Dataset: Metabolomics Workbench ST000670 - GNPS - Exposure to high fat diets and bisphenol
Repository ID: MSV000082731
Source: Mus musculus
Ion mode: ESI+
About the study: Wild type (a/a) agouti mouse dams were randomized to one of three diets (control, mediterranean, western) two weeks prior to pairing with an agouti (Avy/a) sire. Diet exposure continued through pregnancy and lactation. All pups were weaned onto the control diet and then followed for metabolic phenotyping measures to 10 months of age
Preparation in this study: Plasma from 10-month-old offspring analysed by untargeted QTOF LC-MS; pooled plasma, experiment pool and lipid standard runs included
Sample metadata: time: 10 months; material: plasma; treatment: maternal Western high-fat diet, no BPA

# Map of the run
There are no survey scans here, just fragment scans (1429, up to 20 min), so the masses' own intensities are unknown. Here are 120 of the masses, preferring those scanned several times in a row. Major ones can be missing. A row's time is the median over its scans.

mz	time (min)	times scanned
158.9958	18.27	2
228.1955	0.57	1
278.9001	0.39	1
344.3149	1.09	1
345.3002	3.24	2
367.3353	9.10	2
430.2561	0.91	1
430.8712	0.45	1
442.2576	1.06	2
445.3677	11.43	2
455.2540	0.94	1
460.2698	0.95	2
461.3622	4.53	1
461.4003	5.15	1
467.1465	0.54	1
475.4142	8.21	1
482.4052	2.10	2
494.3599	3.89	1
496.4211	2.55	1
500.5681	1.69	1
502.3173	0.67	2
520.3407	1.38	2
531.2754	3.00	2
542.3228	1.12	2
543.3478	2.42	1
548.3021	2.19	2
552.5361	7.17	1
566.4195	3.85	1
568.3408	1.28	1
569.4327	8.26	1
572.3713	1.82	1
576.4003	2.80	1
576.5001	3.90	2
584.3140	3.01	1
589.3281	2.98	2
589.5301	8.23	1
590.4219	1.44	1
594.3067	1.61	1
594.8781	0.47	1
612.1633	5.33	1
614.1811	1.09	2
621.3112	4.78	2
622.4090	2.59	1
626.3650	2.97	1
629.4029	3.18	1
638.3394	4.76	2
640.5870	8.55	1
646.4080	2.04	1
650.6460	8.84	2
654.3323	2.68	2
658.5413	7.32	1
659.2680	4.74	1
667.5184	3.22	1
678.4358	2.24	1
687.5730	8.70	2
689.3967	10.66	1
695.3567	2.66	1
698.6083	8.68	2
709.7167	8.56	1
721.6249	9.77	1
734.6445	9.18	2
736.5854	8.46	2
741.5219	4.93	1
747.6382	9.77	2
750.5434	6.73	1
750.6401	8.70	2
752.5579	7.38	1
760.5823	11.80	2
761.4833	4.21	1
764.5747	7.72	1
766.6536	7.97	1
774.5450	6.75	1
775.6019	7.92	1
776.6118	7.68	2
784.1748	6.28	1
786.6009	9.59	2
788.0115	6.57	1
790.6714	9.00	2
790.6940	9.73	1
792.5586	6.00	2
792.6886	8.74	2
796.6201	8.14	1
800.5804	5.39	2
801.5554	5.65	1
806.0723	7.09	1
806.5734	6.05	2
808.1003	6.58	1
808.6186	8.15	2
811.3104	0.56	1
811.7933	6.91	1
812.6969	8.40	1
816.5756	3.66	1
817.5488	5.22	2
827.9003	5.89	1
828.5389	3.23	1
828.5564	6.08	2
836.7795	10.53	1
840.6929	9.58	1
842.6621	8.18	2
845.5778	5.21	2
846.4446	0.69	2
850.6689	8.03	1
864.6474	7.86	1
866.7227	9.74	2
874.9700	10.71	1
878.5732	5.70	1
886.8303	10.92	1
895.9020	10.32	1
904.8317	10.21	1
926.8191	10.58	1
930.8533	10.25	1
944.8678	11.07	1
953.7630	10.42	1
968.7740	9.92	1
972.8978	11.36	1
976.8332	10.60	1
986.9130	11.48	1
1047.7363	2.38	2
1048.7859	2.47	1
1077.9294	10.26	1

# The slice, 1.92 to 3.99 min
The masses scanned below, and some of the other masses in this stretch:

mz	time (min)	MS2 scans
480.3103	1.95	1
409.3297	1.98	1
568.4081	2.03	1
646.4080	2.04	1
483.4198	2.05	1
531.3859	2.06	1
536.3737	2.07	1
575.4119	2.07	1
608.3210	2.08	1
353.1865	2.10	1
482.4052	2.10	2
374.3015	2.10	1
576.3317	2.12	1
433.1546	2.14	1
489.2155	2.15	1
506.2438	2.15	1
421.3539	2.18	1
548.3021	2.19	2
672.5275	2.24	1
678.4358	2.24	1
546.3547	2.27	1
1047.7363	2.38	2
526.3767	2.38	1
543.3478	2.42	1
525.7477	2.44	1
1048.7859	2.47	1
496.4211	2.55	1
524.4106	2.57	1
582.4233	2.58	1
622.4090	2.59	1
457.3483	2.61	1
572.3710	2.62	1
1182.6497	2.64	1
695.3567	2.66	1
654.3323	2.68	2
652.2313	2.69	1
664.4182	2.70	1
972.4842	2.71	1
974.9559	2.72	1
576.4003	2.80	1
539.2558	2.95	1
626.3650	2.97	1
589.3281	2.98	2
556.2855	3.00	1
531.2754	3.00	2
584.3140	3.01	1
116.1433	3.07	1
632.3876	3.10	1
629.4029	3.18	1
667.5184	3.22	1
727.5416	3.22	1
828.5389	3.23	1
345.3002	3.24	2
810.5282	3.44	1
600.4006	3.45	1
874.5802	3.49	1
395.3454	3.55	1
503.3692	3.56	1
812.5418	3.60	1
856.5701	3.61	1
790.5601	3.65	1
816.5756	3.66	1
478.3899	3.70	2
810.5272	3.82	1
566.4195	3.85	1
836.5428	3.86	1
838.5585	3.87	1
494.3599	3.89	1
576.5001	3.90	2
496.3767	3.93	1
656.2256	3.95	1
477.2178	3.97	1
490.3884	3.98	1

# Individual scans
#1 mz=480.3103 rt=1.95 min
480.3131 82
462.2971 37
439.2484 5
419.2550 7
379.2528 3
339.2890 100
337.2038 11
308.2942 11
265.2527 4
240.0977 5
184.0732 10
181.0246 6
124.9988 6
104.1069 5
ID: The ion is C23H47NO7P+. (p = 1.00). Likely class: Glycerophospholipids.
Fragment ions: 104.1069 C5H14NO+; 184.0732 C5H15NO4P+; 265.2527 C18H33O+; 308.2942 C20H38NO+; 339.2890 C21H39O3+; 419.2550 C21H40O6P+ (C2H7NO lost); 462.2971 C23H45NO6P+ (H2O lost); 480.3131 C23H47NO7P+ precursor

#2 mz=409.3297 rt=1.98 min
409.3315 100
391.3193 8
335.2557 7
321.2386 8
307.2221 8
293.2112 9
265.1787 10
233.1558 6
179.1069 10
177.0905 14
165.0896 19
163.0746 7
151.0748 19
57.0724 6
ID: Tentative composition C25H45O4+. This scan alone may not settle the call.

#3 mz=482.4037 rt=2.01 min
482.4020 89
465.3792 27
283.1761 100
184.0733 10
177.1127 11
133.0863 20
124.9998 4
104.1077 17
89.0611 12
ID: Small ions: 133.0863 C6H13O3+, 104.1077 C5H14NO+. Commonly read as 133.0863 (polyethylene glycol unit), 104.1077 (choline), though other structures fit.

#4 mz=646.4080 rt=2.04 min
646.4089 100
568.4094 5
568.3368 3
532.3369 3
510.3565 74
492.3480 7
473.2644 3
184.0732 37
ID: Formula candidates: C33H61NO9P+, score 0.20.

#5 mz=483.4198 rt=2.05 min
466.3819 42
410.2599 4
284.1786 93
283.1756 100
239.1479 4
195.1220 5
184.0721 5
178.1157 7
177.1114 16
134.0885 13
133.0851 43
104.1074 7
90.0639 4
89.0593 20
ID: Small ions: 104.1074 C5H14NO+, 89.0593 C4H9O2+. Commonly read as 89.0593 (polyethylene glycol unit), though other structures fit.

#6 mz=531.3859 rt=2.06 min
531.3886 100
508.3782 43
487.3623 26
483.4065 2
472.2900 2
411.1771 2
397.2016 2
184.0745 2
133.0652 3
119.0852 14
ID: Tentative composition C27H56NaO8+. This ion alone may not settle the call.

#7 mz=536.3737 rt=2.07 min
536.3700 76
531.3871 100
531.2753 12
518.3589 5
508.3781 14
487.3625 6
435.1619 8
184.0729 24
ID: The ion is C27H55NO7P+. This scan alone may not settle the call.

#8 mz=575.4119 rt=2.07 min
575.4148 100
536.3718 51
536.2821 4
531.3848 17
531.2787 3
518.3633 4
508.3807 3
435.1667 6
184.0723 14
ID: Tentative composition C29H60NaO9+. This ion alone may not settle the call.

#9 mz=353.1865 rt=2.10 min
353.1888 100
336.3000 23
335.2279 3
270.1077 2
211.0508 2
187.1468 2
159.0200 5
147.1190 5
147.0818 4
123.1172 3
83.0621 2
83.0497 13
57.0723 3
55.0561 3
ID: Small ions: 123.1172 C9H15+, 83.0497 C5H7O+.

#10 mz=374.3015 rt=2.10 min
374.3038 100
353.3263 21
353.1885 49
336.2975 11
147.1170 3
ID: Tentative composition C22H41NNaO2+. This ion alone may not settle the call.

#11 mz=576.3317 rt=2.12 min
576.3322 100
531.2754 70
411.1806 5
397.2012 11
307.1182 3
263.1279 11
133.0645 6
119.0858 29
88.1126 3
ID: Mass differences fit C2H7N to 531.2754. Small ions: 119.0858 C9H11+. Formula candidates: C28H51NO9P+, score 0.34; C35H46NO6+, score 0.18.

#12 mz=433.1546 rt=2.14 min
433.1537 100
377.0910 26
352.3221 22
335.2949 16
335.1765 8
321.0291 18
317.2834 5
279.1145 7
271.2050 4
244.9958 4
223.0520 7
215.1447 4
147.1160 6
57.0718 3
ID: Mass differences fit C4H8 to 377.0910, H3PO4 to 335.1765.

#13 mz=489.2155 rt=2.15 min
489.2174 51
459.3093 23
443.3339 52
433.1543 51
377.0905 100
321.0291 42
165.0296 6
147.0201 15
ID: Tentative composition C23H39O7P2+. This ion alone may not settle the call. (p = 0.64).
Fragment ions: 147.0201 C5H8O3P+; 321.0291 C11H15O7P2+; 377.0905 C15H23O7P2+; 433.1543 C19H31O7P2+ (C4H8 lost); 489.2174 C23H39O7P2+ precursor

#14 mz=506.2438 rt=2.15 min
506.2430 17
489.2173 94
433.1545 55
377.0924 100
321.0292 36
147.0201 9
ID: Ion C23H42NO7P2+, likely [M+NH4]+ of C23H38O7P2; structure open. (p = 0.81).
Structure candidates for C23H38O7P2 [M+NH4]+, most likely first: 0.18 CC(C)(C)c1cc(C(C)(C)C)c(OP2OCC3(CO2)COP(=O)(O)OC3)c(C(C)(C)C)c1 (in silico); 0.82 not listed
Fragment ions: 147.0201 C5H8O3P+; 321.0292 C11H15O7P2+; 377.0924 C15H23O7P2+; 433.1545 C19H31O7P2+ (C4H11N lost); 489.2173 C23H39O7P2+ (NH3 lost); 506.2430 C23H42NO7P2+ precursor

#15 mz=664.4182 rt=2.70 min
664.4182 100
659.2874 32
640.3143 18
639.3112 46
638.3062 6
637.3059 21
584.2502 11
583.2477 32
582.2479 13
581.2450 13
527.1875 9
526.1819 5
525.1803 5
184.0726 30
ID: Tentative composition C33H63NO10P+. This scan alone may not settle the call. Much of the strong signal is not assigned to this ion.

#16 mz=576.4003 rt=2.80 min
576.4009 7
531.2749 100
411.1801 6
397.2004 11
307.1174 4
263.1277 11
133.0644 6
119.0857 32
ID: Tentative composition C30H59NO7P+. Much of the strong signal is not assigned to this ion.

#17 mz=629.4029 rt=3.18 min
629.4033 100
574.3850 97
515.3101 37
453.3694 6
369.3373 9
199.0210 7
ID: Ion C35H58NaO8+, likely [M+Na]+ of C35H58O8; structure open. (p = 0.91). Likely class: Prenol lipids. This ion alone may not settle the call.
Fragment ions: 199.0210 C6H8NaO6+; 369.3373 C23H45O3+; 453.3694 C29H50NaO2+; 629.4033 C35H58NaO8+ precursor

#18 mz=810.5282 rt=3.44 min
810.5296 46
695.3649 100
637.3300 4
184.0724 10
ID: Tentative composition C44H77NO10P+. Much of the strong signal is not assigned to this ion.

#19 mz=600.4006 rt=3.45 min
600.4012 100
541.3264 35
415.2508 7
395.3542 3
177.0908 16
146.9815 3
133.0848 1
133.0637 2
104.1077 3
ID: [M+Na]+ of LPC 22:1, C30H60NO7P. (p = 0.92).
Fragment ions: 104.1077 C5H14NO+; 146.9815 C2H5NaO4P+; 177.0908 C11H13O2+; 395.3542 C25H47O3+; 541.3264 C27H51NaO7P+ (C3H9N lost); 600.4012 C30H60NNaO7P+ precursor

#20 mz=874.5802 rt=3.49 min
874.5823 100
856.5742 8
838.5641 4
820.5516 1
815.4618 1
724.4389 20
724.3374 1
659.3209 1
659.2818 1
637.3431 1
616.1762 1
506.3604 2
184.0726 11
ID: Ion C46H85NO12P+, likely [M+H]+ of C46H84NO12P; structure open. (p = 0.71).
Structure candidates for C46H84NO12P [M+H]+, most likely first: 0.13 CCCCCCCCCCCCCCCCCC(=O)OCC(COP(=O)([O-])OCC[N+](C)(C)C)OC(=O)CCCC=CCC1C2CC(OO2)C1C=CC(CCCCC)OO; 0.09 CCC=CCC(O)C=CC1OC(O)CC(O)C1CC=CCCCC(=O)OC(COC(=O)CCCCCCCCCCCCCCCCC)COP(=O)([O-])OCC[N+](C)(C)C; 0.08 CCCCCCCCC=CCCCCCCCC(=O)OCC(COP(=O)([O-])OCC[N+](C)(C)C)OC(=O)CCCC=CCC1C(O)CC(O)OC1C=CC(O)CCCCC; 0.04 CCCCCCC=CCCCCCCCCCC(=O)OC(COC(=O)CCCCC(=O)CC1C(O)CC(O)C1C=CC(O)CCCCC)COP(=O)([O-])OCC[N+](C)(C)C; 0.04 CCCCCCCCC=CCCCCCCCC(=O)OC(COC(=O)CCCCC(=O)CC1C(O)CC(O)C1C=CC(O)CCCCC)COP(=O)([O-])OCC[N+](C)(C)C; 0.62 not listed
Fragment ions: 184.0726 C5H15NO4P+; 506.3604 C26H53NO6P+; 724.4389 C35H67NO12P+; 820.5516 C46H79NO9P+ (3 H2O lost); 856.5742 C46H83NO11P+ (H2O lost); 874.5823 C46H85NO12P+ precursor

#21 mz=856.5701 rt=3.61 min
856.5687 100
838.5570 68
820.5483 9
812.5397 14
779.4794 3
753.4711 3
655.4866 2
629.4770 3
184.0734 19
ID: Mass differences fit H2O to 838.5570, 2 H2O to 820.5483.

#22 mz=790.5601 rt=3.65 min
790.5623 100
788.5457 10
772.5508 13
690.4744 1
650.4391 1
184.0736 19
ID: The ion is C42H81NO10P+. (p = 0.94). Likely class: Glycerophospholipids.
Fragment ions: 184.0736 C5H15NO4P+; 650.4391 C33H65NO9P+; 690.4744 C36H69NO9P+; 772.5508 C42H79NO9P+ (H2O lost); 790.5623 C42H81NO10P+ precursor

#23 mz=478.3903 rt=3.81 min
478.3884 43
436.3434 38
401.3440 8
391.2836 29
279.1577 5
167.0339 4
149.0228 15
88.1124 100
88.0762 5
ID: Tentative composition C29H52NO4+. (p = 0.83).
Fragment ions: 88.0762 C4H10NO+; 88.1124 C5H14N+; 149.0228 C8H5O3+; 279.1577 C16H23O4+; 391.2836 C24H39O4+ (C5H13N lost); 401.3440 C27H45O2+ (C2H7NO2 lost); 436.3434 C26H46NO4+ (C3H6 lost); 478.3884 C29H52NO4+ precursor

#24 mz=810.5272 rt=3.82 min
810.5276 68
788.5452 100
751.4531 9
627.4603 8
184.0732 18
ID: Tentative composition C42H78NNaO10P+. This ion alone may not settle the call. Much of the strong signal is not assigned to this ion.

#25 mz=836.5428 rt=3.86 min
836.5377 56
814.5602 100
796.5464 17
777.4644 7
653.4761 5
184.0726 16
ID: Tentative composition C44H80NNaO10P+. This ion alone may not settle the call. Much of the strong signal is not assigned to this ion.

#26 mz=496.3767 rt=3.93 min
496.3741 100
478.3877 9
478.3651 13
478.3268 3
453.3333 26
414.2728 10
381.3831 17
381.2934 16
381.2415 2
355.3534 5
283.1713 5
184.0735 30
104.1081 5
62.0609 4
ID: The ion is C25H55NO6P+. (p = 0.97). Likely class: Glycerophospholipids.
Fragment ions: 62.0609 C2H8NO+; 184.0735 C5H15NO4P+; 381.2415 C18H38O6P+; 453.3333 C23H50O6P+ (C2H5N lost); 478.3651 C25H53NO5P+ (H2O lost); 496.3741 C25H55NO6P+ precursor

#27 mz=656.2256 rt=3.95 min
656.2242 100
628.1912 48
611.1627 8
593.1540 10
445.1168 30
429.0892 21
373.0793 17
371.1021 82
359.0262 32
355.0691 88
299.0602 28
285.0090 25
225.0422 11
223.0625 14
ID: Likely siloxane background ion. (p = 0.95)

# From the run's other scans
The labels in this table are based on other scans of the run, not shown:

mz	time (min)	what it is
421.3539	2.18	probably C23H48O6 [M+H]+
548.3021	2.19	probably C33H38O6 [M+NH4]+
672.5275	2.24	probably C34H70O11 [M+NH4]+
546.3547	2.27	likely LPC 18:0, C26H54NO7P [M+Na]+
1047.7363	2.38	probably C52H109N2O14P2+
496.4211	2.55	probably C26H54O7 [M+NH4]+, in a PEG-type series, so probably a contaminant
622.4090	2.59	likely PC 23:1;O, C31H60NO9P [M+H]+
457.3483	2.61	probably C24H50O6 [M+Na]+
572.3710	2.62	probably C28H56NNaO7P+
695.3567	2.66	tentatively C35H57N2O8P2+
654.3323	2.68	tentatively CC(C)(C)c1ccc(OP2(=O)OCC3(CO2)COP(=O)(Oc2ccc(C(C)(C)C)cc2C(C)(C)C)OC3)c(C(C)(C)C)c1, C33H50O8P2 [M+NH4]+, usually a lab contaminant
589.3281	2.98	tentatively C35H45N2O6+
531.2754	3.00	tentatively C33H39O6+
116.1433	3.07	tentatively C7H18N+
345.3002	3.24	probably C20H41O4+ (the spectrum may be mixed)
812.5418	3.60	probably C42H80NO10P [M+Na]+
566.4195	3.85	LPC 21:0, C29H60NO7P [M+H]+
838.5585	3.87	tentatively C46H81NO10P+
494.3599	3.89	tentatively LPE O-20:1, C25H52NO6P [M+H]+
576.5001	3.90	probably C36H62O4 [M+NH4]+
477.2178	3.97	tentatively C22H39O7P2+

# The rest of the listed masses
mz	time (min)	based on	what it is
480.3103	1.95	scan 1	C23H47NO7P+
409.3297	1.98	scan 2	tentatively C25H45O4+
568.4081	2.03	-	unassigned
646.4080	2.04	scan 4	unassigned
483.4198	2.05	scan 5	unassigned
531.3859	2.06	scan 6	tentatively C27H56NaO8+
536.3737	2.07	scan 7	probably C27H55NO7P+
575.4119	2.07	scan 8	tentatively C29H60NaO9+
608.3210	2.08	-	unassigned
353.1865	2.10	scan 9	unassigned
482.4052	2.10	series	likely a PEG-type polymer or detergent, one of a series 44.026 Da apart in neutral mass
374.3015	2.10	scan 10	tentatively C22H41NNaO2+
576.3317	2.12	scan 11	unassigned
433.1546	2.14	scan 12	unassigned
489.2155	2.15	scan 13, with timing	probably [M+H]+ of the molecule that gives 506.2438 (C23H38O7P2)
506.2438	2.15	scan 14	probably C23H38O7P2 [M+NH4]+
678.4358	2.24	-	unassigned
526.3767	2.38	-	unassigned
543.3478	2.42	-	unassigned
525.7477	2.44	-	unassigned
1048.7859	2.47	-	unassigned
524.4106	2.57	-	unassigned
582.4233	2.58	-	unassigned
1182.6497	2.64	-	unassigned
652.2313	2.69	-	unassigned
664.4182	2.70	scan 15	tentatively C33H63NO10P+ (the spectrum may be mixed)
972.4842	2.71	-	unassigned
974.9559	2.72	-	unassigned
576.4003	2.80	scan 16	tentatively C30H59NO7P+ (the spectrum may be mixed)
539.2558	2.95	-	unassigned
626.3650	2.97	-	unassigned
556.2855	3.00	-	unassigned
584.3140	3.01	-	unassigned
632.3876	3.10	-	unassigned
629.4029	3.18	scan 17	probably C35H58O8 [M+Na]+
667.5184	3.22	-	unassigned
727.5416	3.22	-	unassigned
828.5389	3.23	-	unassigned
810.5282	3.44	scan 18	tentatively C44H77NO10P+ (the spectrum may be mixed)
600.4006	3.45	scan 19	LPC 22:1, C30H60NO7P [M+Na]+
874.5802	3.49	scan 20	probably C46H84NO12P [M+H]+
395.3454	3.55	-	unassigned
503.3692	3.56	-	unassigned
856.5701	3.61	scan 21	unassigned
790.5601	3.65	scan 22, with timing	probably [M+H]+ of the molecule that gives 812.5418 (C42H80NO10P)
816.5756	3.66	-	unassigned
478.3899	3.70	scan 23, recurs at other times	tentatively C29H52NO4+ (perhaps background, or a peak's tail)
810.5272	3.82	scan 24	tentatively C42H78NNaO10P+ (the spectrum may be mixed)
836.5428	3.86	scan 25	tentatively C44H80NNaO10P+ (the spectrum may be mixed)
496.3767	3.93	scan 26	C25H55NO6P+
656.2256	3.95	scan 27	probably a siloxane background ion
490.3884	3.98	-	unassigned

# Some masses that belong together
- At 2.15 min, 2 masses probably come from one molecule, C23H38O7P2: 506.2438 [M+NH4]+ and 489.2155 [M+H]+.
- At 3.60 min, 2 masses probably come from one molecule, C42H80NO10P: 812.5418 [M+Na]+ and 790.5601 [M+H]+.